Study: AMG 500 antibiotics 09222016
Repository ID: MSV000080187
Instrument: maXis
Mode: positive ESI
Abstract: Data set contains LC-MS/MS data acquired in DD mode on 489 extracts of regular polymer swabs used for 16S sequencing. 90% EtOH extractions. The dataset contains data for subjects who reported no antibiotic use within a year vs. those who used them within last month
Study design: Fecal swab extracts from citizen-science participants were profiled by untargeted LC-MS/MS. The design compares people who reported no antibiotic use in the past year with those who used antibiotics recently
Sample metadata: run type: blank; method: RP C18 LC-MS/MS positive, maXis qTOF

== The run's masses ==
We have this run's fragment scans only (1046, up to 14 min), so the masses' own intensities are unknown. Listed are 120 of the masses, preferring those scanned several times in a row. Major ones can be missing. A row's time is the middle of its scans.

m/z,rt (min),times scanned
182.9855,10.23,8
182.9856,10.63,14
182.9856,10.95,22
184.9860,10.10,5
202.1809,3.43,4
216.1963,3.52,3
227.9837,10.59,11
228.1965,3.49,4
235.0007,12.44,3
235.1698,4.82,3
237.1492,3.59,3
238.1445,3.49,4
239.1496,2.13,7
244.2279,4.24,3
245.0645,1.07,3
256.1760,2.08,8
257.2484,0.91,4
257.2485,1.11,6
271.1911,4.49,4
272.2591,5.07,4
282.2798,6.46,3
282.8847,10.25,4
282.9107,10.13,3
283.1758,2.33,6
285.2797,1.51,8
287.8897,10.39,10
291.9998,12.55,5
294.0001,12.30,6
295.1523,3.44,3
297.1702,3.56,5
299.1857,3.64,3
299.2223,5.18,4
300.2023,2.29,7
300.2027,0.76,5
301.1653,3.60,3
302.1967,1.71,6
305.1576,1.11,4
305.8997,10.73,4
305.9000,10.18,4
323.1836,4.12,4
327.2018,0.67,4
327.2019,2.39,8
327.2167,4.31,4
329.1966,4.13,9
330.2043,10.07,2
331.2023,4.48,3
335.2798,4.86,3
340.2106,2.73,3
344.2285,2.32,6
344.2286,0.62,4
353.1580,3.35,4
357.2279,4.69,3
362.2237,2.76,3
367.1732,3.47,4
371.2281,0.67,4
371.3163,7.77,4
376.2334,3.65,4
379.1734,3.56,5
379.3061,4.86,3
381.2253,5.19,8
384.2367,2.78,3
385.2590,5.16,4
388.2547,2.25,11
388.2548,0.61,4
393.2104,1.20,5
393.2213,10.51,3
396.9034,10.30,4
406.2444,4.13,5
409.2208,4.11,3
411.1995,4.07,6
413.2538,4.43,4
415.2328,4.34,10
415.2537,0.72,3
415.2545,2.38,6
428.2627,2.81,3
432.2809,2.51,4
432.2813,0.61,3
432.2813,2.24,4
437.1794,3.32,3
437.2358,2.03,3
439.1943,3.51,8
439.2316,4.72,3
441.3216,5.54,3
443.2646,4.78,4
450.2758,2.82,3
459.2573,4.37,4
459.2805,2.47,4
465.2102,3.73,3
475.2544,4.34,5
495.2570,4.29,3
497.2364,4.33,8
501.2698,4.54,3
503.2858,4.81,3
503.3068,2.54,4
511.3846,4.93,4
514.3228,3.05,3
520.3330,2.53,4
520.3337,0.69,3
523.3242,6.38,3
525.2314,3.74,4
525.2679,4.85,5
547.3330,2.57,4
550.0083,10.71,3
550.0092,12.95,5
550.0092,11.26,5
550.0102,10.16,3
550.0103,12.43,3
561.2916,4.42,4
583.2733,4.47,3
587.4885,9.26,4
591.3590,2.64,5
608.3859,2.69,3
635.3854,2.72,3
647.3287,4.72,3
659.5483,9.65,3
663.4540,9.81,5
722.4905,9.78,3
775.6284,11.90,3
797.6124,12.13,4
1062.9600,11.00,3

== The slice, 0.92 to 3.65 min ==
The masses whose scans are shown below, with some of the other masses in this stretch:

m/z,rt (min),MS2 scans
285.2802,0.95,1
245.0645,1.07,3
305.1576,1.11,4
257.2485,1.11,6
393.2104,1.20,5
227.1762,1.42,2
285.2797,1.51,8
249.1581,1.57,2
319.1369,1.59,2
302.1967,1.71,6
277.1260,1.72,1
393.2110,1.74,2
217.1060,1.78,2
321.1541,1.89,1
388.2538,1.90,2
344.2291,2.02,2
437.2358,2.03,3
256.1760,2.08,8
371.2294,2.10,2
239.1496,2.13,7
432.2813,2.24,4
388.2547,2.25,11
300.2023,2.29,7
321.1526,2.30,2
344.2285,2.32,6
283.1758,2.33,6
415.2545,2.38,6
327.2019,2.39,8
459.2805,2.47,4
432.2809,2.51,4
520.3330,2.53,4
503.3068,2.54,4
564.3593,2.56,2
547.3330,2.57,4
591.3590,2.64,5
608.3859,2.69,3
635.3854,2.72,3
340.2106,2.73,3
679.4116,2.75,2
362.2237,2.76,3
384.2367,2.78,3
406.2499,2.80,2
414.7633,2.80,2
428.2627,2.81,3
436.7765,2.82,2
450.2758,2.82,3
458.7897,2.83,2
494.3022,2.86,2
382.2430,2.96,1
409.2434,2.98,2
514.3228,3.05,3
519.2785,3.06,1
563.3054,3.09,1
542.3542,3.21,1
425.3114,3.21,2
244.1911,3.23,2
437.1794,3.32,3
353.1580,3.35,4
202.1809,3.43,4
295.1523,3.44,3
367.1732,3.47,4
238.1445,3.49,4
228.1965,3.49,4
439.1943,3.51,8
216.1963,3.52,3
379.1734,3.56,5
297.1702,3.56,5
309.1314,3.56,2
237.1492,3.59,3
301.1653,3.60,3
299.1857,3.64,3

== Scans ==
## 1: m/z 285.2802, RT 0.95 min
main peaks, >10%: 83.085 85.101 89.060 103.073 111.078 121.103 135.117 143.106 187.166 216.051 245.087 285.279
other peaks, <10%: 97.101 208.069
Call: Ion formula probably C18H37O2+.

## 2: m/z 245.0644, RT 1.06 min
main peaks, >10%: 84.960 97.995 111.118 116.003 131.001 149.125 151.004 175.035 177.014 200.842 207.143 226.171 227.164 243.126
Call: Not annotated.

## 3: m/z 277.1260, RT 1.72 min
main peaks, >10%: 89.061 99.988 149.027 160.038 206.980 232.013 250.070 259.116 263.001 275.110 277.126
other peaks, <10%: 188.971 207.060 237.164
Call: Neutral losses: H2O to 259.116. Small ions: 89.061 C4H9O2+. Commonly read as 89.061 (polyethylene glycol unit), though other structures fit.

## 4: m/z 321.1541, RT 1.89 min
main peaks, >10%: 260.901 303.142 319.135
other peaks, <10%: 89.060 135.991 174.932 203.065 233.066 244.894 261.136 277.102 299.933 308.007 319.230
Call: Neutral losses: H2O to 303.142. Small ions: 89.060 C4H9O2+.

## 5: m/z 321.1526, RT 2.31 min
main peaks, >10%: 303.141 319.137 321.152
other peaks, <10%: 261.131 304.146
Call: Neutral losses: H2O to 303.141. Formula candidates: C12H26NaO8+ 0.22; C18H25O3S+ 0.20.

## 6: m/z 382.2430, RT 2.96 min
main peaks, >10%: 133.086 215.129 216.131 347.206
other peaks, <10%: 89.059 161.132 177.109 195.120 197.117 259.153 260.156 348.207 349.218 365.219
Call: Likely formula C17H32O8 ([M+NH4]+, ion C17H36NO8+). Some main peaks are unassigned, so the spectrum may be mixed.

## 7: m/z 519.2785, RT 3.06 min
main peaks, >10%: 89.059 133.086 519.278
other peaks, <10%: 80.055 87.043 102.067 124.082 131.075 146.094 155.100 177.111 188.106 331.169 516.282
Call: Small ions: 89.059 C4H9O2+, 87.043 C4H7O2+. Commonly read as 89.059 (polyethylene glycol unit), though other structures fit.

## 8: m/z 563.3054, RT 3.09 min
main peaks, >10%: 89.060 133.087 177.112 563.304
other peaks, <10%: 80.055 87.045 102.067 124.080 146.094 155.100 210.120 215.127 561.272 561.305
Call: Ion formula probably C25H48NaO12+. Another ion of the same compound would help confirm this. (p = 0.50).
Peak formulas, by exact mass:
- m/z 87.045 C4H7O2+
- m/z 89.060 C4H9O2+
- m/z 133.087 C6H13O3+
- m/z 177.112 C8H17O4+
- m/z 215.127 C11H19O4+
- m/z 563.304 C25H48NaO12+ precursor

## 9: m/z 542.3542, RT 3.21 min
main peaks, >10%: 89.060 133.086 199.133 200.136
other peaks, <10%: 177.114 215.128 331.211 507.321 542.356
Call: Ion formula probably C25H52NO11+. (p = 0.70).
Peak formulas, by exact mass:
- m/z 89.060 C4H9O2+
- m/z 133.086 C6H13O3+
- m/z 199.133 C11H19O3+
- m/z 542.356 C25H52NO11+ precursor

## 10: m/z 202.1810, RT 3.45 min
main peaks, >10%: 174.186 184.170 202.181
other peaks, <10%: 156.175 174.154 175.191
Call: The ion is C11H24NO2+. This scan alone may not settle the call.

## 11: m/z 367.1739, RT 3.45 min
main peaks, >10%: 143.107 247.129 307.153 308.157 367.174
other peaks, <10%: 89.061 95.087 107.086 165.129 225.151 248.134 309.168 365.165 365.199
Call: Ion formula probably C17H28NaO7+. This scan alone may not settle the call. (p = 0.81).
Peak formulas, by exact mass:
- m/z 89.061 C4H9O2+
- m/z 107.086 C8H11+
- m/z 143.107 C8H15O2+
- m/z 247.129 C13H20NaO3+
- m/z 307.153 C15H24NaO5+ loss of C2H4O2
- m/z 367.174 C17H28NaO7+ precursor

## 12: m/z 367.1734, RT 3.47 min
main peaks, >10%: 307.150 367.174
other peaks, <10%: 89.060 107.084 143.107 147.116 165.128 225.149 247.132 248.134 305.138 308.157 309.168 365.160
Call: Ion formula probably C17H28NaO7+. This scan alone may not settle the call. (p = 0.81).
Peak formulas, by exact mass:
- m/z 89.060 C4H9O2+
- m/z 143.107 C8H15O2+
- m/z 147.116 C11H15+
- m/z 165.128 C11H17O+
- m/z 225.149 C13H21O3+
- m/z 307.150 C15H24NaO5+ loss of C2H4O2
- m/z 367.174 C17H28NaO7+ precursor

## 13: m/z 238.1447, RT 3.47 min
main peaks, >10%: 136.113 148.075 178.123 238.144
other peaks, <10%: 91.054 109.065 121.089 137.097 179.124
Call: Likely formula C13H19NO3 ([M+H]+, ion C13H20NO3+). (p = 0.84).
Peak formulas, by exact mass:
- m/z 109.065 C7H9O+
- m/z 136.113 C9H14N+
- m/z 148.075 C9H10NO+ loss of C4H10O2
- m/z 178.123 C11H16NO+ loss of C2H4O2
- m/z 238.144 C13H20NO3+ precursor

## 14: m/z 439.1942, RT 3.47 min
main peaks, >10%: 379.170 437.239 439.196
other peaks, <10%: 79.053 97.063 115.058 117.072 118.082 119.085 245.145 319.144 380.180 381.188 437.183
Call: Ion formula probably C20H32NaO9+. (p = 0.64).
Peak formulas, by exact mass:
- m/z 79.053 C6H7+
- m/z 97.063 C4H10NaO+
- m/z 119.085 C9H11+
- m/z 379.170 C18H28NaO7+ loss of C2H4O2
- m/z 380.180 C18H29NaO7+•
- m/z 381.188 C18H30NaO7+ loss of C2H2O2
- m/z 439.196 C20H32NaO9+ precursor

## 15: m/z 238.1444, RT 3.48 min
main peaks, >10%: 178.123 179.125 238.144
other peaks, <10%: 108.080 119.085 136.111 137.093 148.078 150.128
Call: Likely formula C13H19NO3 ([M+H]+, ion C13H20NO3+). This scan alone may not settle the call. (p = 0.83).
Peak formulas, by exact mass:
- m/z 108.080 C7H10N+
- m/z 119.085 C9H11+
- m/z 178.123 C11H16NO+ loss of C2H4O2
- m/z 238.144 C13H20NO3+ precursor

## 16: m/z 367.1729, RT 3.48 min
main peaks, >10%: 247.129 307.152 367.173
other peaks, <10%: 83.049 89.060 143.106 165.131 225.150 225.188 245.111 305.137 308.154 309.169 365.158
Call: Ion formula probably C17H28NaO7+. (p = 0.86).
Peak formulas, by exact mass:
- m/z 83.049 C5H7O+
- m/z 89.060 C4H9O2+
- m/z 247.129 C13H20NaO3+
- m/z 307.152 C15H24NaO5+ loss of C2H4O2
- m/z 367.173 C17H28NaO7+ precursor

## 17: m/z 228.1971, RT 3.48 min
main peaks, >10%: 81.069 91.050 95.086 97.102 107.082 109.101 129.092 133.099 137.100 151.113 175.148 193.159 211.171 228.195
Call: Tentatively 1-(heptan-2-ylamino)cyclopentane-1-carboxylic acid, CCCCCC(C)NC1(C(=O)O)CCCC1 (C13H25NO2, [M+H]+). (p = 0.63). Likely class: Carboxylic acids and derivatives.
Peak formulas, by exact mass:
- m/z 81.069 C6H9+
- m/z 95.086 C7H11+
- m/z 97.102 C7H13+
- m/z 109.101 C8H13+
- m/z 129.092 C7H13O2+ loss of C6H13N
- m/z 175.148 C13H19+ loss of 2 H2O + NH3
- m/z 193.159 C13H21O+ loss of H2O + NH3
- m/z 228.195 C13H26NO2+ precursor
Structure candidates for C13H25NO2 [M+H]+, most likely first:
- 1-(heptan-2-ylamino)cyclopentane-1-carboxylic acid, CCCCCC(C)NC1(C(=O)O)CCCC1, p=0.63
- none of these, p=0.37

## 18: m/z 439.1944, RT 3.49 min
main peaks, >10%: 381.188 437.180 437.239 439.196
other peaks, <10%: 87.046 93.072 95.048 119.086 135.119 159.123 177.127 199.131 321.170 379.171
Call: The ion is C20H32NaO9+. This scan alone may not settle the call.

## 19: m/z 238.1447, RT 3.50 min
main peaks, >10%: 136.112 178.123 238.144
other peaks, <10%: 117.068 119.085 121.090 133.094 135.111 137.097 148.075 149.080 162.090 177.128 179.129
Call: Likely formula C13H19NO3 ([M+H]+, ion C13H20NO3+). This scan alone may not settle the call. (p = 0.83).
Peak formulas, by exact mass:
- m/z 119.085 C9H11+
- m/z 136.112 C9H14N+
- m/z 137.097 C9H13O+
- m/z 177.128 C12H17O+ loss of CH3NO2
- m/z 178.123 C11H16NO+ loss of C2H4O2
- m/z 238.144 C13H20NO3+ precursor

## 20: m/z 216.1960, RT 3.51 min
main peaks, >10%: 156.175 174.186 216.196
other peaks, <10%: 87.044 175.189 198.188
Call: Likely formula C12H25NO2 ([M+H]+, ion C12H26NO2+). This scan alone may not settle the call. (p = 0.78).
Peak formulas, by exact mass:
- m/z 87.044 C4H7O2+
- m/z 156.175 C10H22N+ loss of C2H4O2
- m/z 174.186 C10H24NO+ loss of C2H2O
- m/z 216.196 C12H26NO2+ precursor

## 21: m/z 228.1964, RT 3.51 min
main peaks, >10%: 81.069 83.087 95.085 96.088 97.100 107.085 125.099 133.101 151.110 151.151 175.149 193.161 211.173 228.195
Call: The ion is C13H26NO2+.

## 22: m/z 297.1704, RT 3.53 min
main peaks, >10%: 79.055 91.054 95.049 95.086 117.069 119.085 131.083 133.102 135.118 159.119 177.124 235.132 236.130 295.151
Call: Ion formula probably C16H25O5+. This scan alone may not settle the call.

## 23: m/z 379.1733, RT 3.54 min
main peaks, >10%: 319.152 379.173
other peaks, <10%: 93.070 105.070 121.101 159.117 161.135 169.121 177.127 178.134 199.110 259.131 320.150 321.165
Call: Ion formula probably C18H28NaO7+. (p = 0.57).
Peak formulas, by exact mass:
- m/z 93.070 C7H9+
- m/z 105.070 C8H9+
- m/z 121.101 C9H13+
- m/z 159.117 C12H15+
- m/z 177.127 C12H17O+
- m/z 199.110 C12H16NaO+
- m/z 259.131 C14H20NaO3+
- m/z 319.152 C16H24NaO5+ loss of C2H4O2
- m/z 379.173 C18H28NaO7+ precursor

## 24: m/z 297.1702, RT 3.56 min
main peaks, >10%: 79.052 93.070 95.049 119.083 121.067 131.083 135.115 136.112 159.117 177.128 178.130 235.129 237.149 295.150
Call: Ion formula probably C16H25O5+.

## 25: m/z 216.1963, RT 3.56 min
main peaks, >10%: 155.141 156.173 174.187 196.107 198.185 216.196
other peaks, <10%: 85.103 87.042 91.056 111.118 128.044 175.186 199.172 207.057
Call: The ion is C12H26NO2+. This scan alone may not settle the call.

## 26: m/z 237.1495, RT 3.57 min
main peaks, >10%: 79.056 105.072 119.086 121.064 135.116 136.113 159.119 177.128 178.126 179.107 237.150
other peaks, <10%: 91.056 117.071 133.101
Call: Ion formula probably C14H21O3+. (p = 0.89).
Peak formulas, by exact mass:
- m/z 117.071 C9H9+
- m/z 119.086 C9H11+
- m/z 121.064 C8H9O+
- m/z 133.101 C10H13+
- m/z 135.116 C10H15+
- m/z 177.128 C12H17O+ loss of C2H4O2
- m/z 179.107 C11H15O2+ loss of C3H6O
- m/z 237.150 C14H21O3+ precursor

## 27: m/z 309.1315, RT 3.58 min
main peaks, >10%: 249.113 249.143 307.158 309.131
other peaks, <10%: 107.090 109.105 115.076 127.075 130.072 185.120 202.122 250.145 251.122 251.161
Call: Ion formula probably C14H22NaO6+. This scan alone may not settle the call.

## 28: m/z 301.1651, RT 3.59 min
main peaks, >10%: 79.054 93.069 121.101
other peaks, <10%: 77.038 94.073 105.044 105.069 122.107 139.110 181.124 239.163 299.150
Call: Likely formula C15H24O6 ([M+H]+, ion C15H25O6+). (p = 0.87).
Peak formulas, by exact mass:
- m/z 79.054 C6H7+
- m/z 93.069 C7H9+
- m/z 105.069 C8H9+
- m/z 121.101 C9H13+
- m/z 239.163 C14H23O3+ loss of CH2O3

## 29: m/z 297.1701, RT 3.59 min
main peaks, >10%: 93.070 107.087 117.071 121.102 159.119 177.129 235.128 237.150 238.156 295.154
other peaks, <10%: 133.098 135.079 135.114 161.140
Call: Likely formula C16H24O5 ([M+H]+, ion C16H25O5+). (p = 0.84).
Peak formulas, by exact mass:
- m/z 93.070 C7H9+
- m/z 177.129 C12H17O+
- m/z 237.150 C14H21O3+ loss of C2H4O2
Structure candidates for C16H24O5 [M+H]+, most likely first:
- COC(=O)C=CCCCCC1C(C=O)CCC1OC(C)=O, p=0.14
- CC(=O)OC1CCC23OC2C(O)CC(C)C3(C)C1C(C)=O, p=0.08
- methyl 7-(2-acetyloxy-5-formylcyclopentyl)hept-6-enoate, COC(=O)CCCCC=CC1C(C=O)CCC1OC(C)=O, p=0.06
- CC(=O)OCC1(COC(C)=O)CC(C)C2C(=O)CCCC21, p=0.03
- none of these, p=0.69

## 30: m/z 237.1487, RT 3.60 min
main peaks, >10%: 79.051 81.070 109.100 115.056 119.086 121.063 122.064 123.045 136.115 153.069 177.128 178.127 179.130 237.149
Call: The ion is C14H21O3+. This scan alone may not settle the call.

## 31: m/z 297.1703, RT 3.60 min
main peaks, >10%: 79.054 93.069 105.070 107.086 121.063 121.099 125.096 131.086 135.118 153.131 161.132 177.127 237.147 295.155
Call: Likely formula C16H24O5 ([M+H]+, ion C16H25O5+).

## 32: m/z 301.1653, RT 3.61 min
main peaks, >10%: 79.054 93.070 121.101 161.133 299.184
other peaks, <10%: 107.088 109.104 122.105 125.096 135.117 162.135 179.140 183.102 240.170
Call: Likely formula C15H24O6 ([M+H]+, ion C15H25O6+). (p = 0.87).
Peak formulas, by exact mass:
- m/z 79.054 C6H7+
- m/z 93.070 C7H9+
- m/z 121.101 C9H13+
- m/z 125.096 C8H13O+
- m/z 135.117 C10H15+
- m/z 161.133 C12H17+
- m/z 183.102 C10H15O3+

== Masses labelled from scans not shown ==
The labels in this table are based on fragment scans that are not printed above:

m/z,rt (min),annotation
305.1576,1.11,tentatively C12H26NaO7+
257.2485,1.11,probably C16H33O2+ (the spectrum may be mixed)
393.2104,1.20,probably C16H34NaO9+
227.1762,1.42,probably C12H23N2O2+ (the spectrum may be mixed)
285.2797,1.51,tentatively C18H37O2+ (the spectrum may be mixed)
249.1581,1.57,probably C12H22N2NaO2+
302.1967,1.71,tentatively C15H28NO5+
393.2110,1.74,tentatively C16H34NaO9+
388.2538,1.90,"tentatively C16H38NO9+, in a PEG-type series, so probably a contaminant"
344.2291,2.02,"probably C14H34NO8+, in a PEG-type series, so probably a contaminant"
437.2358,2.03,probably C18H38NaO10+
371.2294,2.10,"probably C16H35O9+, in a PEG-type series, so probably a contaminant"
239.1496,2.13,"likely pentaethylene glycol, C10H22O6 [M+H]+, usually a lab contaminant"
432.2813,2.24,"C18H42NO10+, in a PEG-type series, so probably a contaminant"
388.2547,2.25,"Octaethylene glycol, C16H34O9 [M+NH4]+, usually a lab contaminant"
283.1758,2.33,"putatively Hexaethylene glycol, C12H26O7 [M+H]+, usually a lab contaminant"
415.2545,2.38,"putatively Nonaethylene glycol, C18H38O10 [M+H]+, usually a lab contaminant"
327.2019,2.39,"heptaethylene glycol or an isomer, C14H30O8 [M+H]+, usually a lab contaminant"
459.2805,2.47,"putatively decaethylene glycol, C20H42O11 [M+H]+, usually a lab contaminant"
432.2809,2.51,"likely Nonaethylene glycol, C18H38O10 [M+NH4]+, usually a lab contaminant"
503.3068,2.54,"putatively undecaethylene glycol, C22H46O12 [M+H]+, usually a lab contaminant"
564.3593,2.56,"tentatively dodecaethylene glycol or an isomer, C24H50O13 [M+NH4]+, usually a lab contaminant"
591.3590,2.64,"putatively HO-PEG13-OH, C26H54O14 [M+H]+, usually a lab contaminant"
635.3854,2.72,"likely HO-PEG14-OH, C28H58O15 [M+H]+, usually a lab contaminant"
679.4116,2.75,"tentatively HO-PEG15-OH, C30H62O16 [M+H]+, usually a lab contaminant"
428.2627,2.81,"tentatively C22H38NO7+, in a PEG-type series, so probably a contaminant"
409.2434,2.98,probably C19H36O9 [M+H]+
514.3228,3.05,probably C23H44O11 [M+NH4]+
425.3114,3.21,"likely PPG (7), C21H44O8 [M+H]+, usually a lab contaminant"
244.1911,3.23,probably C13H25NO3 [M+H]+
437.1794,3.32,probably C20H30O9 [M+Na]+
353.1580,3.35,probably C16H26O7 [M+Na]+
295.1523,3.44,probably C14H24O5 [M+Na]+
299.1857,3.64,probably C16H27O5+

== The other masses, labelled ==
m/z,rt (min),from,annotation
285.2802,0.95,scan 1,tentatively C18H37O2+
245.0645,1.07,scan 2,unlabelled
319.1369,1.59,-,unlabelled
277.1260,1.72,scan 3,unlabelled
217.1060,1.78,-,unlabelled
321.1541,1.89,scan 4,unlabelled
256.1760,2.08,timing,"probably [M+NH4]+ of the molecule that gives 239.1496 (likely pentaethylene glycol), usually a lab contaminant"
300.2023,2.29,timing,"probably [M+NH4]+ of the molecule that gives 283.1758 (putatively Hexaethylene glycol), usually a lab contaminant"
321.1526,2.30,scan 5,unlabelled
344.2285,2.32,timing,"probably [M+NH4]+ of the molecule that gives 327.2019 (heptaethylene glycol or an isomer), usually a lab contaminant"
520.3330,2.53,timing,"probably [M+NH4]+ of the molecule that gives 503.3068 (putatively undecaethylene glycol), usually a lab contaminant"
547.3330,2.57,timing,"probably [M+H]+ of the molecule that gives 564.3593 (tentatively dodecaethylene glycol or an isomer), usually a lab contaminant"
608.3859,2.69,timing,"probably [M+NH4]+ of the molecule that gives 591.3590 (putatively HO-PEG13-OH), usually a lab contaminant"
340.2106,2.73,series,"likely a PEG-type polymer or detergent, in a series with steps of C2H4O"
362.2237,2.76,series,"likely a PEG-type polymer or detergent, in a series with steps of C2H4O"
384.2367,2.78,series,"likely a PEG-type polymer or detergent, in a series with steps of C2H4O"
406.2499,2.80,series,"likely a PEG-type polymer or detergent, in a series with steps of C2H4O"
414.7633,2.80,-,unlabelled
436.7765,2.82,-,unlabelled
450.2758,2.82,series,"likely a PEG-type polymer or detergent, in a series with steps of C2H4O"
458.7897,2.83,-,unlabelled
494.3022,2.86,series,"likely a PEG-type polymer or detergent, in a series with steps of C2H4O"
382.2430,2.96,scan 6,probably C17H32O8 [M+NH4]+ (the spectrum may be mixed)
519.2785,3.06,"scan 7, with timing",probably [M+Na]+ of the molecule that gives 514.3228 (C23H44O11)
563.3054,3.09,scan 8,tentatively C25H48NaO12+
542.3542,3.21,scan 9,tentatively C25H52NO11+
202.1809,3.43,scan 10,probably C11H24NO2+
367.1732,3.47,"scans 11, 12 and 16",tentatively C17H28NaO7+
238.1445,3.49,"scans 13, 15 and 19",probably C13H19NO3 [M+H]+
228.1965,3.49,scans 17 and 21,"tentatively 1-(heptan-2-ylamino)cyclopentane-1-carboxylic acid, C13H25NO2 [M+H]+"
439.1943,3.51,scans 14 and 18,tentatively C20H32NaO9+
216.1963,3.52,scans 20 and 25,probably C12H25NO2 [M+H]+
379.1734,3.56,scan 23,tentatively C18H28NaO7+
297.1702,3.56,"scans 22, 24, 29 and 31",probably C16H24O5 [M+H]+
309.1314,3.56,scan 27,tentatively C14H22NaO6+
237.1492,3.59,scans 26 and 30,tentatively C14H21O3+
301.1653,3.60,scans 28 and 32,probably C15H24O6 [M+H]+

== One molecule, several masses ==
- At 2.13 min, 2 masses probably come from one molecule, likely pentaethylene glycol (C10H22O6), usually a lab contaminant: 239.1496 [M+H]+ and 256.1760 [M+NH4]+.
- At 2.33 min, 2 masses probably come from one molecule, putatively Hexaethylene glycol (C12H26O7), usually a lab contaminant: 283.1758 [M+H]+ and 300.2023 [M+NH4]+.
- At 2.39 min, 2 masses probably come from one molecule, heptaethylene glycol or an isomer (C14H30O8), usually a lab contaminant: 327.2019 [M+H]+ and 344.2285 [M+NH4]+.
- At 2.54 min, 2 masses probably come from one molecule, putatively undecaethylene glycol (C22H46O12), usually a lab contaminant: 503.3068 [M+H]+ and 520.3330 [M+NH4]+.
- At 2.56 min, 2 masses probably come from one molecule, tentatively dodecaethylene glycol or an isomer (C24H50O13), usually a lab contaminant: 564.3593 [M+NH4]+ and 547.3330 [M+H]+.
- At 2.64 min, 2 masses probably come from one molecule, putatively HO-PEG13-OH (C26H54O14), usually a lab contaminant: 591.3590 [M+H]+ and 608.3859 [M+NH4]+.
- At 3.05 min, 2 masses probably come from one molecule, C23H44O11: 514.3228 [M+NH4]+ and 519.2785 [M+Na]+.